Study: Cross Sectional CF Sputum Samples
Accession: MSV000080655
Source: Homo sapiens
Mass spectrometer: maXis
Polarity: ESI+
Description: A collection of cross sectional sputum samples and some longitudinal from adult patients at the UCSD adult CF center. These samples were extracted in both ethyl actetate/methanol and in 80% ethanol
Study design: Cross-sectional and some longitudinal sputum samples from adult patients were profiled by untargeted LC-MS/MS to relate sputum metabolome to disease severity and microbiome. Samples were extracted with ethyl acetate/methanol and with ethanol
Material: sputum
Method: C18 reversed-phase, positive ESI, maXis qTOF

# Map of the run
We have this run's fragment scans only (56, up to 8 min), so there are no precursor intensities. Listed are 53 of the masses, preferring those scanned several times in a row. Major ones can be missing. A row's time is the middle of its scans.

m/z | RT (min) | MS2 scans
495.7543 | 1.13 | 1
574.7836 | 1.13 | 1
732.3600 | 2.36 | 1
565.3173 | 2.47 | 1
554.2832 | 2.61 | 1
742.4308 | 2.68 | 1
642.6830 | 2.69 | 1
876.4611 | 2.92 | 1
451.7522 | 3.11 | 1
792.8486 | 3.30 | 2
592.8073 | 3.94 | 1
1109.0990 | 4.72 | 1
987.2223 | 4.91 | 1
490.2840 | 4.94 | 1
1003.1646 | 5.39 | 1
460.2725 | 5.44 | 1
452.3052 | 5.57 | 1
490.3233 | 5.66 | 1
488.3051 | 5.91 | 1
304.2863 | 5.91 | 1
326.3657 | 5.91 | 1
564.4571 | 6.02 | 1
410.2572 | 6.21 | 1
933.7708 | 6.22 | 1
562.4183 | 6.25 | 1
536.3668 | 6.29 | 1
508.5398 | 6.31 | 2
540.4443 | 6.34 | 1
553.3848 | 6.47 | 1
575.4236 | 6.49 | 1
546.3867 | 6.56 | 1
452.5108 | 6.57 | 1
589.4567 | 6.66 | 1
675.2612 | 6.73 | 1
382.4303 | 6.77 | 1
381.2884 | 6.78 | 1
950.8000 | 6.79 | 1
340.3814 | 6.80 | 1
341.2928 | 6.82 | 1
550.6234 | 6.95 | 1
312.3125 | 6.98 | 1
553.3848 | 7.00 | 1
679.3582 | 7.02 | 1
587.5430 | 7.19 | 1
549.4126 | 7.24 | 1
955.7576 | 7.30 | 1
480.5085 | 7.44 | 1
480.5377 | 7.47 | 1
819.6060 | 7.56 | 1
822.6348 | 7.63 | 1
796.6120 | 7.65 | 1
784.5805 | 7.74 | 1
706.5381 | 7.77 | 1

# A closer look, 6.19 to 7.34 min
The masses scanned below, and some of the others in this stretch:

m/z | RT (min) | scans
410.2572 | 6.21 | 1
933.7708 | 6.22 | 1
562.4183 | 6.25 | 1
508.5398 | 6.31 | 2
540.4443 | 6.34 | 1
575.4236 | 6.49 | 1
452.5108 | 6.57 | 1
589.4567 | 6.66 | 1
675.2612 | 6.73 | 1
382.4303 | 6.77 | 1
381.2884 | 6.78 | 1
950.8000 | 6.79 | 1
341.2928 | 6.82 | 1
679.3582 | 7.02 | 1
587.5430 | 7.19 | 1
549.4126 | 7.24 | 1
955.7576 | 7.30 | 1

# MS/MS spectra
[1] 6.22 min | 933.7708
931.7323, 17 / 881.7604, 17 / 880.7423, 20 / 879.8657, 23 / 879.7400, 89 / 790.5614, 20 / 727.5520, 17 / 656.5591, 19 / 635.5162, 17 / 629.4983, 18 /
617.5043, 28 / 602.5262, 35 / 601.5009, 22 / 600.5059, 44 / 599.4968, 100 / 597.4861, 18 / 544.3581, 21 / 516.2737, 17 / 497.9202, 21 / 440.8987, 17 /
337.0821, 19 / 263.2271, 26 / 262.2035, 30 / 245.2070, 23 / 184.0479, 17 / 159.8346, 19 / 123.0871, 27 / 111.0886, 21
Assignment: Tentative composition C57H105O9+. Much of the strong signal is not assigned to this ion.

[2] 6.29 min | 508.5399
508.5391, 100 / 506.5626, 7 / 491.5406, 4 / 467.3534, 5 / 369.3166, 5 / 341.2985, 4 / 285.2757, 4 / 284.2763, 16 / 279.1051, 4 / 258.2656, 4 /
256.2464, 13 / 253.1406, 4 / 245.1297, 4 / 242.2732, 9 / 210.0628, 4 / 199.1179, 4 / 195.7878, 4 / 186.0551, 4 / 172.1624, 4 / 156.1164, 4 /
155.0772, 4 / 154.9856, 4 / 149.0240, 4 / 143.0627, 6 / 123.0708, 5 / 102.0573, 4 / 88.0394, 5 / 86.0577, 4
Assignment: Low-mass fragments fit 88.0394 C3H6NO2+.

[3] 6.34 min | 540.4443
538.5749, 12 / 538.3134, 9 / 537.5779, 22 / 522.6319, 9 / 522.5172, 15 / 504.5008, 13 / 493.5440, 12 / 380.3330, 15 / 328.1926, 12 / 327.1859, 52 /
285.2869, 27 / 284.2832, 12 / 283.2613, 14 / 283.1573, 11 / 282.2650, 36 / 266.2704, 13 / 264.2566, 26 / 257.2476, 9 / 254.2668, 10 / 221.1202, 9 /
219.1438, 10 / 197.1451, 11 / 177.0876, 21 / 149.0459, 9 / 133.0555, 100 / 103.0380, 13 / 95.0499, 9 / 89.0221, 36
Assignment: Low-mass fragments fit 103.0380 C4H7O3+, 95.0499 C6H7O+.

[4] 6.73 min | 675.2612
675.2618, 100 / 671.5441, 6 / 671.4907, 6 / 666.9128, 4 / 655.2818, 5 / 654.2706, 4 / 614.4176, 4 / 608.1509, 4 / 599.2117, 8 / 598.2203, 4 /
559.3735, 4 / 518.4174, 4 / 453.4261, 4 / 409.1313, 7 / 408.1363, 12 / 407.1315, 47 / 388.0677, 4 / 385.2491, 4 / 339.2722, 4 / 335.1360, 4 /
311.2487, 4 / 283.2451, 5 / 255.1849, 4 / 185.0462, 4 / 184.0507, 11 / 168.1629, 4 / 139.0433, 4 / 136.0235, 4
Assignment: Tentative composition C32H44NaO14+.
Assigned peaks:
  385.2491 = C26H34NaO+
  675.2618 = precursor

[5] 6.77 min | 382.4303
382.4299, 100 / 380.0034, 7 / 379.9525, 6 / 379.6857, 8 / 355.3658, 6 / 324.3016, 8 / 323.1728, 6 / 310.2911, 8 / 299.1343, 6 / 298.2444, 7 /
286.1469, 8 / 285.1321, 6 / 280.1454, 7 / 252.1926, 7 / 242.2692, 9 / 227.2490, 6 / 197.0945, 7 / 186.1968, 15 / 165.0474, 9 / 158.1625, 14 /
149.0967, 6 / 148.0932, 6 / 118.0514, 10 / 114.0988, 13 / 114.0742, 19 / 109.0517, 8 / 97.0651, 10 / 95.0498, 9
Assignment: Low-mass fragments fit 149.0967 C10H13O+, 95.0498 C6H7O+.

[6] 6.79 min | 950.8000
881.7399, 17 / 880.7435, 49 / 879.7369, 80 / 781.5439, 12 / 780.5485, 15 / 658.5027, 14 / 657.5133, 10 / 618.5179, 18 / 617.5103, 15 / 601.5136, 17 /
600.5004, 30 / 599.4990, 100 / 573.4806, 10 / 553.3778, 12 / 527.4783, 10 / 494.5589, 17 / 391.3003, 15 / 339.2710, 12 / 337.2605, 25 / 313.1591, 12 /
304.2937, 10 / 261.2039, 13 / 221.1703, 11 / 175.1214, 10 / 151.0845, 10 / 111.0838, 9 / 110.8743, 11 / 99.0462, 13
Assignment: Tentative composition C57H108NO9+.

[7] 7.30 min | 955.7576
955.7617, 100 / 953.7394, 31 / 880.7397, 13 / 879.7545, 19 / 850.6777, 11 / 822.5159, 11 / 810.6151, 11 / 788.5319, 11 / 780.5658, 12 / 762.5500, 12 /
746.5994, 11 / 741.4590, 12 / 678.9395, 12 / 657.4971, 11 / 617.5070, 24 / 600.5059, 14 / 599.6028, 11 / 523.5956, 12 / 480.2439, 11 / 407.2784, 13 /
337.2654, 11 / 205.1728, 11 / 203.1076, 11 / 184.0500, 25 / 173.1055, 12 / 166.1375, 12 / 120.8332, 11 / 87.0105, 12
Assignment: Tentative composition C57H104NaO9+. This scan alone may not settle the call.

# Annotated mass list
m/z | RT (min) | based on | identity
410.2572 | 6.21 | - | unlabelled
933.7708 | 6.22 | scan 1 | tentatively C57H105O9+ (the spectrum may be mixed)
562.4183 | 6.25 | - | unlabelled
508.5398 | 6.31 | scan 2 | unlabelled
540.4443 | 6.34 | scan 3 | unlabelled
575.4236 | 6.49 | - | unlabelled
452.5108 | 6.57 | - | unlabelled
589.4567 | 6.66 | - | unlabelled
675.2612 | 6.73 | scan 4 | tentatively C32H44NaO14+
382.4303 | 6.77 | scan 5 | unlabelled
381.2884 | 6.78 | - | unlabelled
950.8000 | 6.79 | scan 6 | tentatively C57H108NO9+
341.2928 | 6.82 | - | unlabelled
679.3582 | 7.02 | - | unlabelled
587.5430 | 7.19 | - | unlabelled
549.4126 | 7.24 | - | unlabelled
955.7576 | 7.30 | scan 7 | tentatively C57H104NaO9+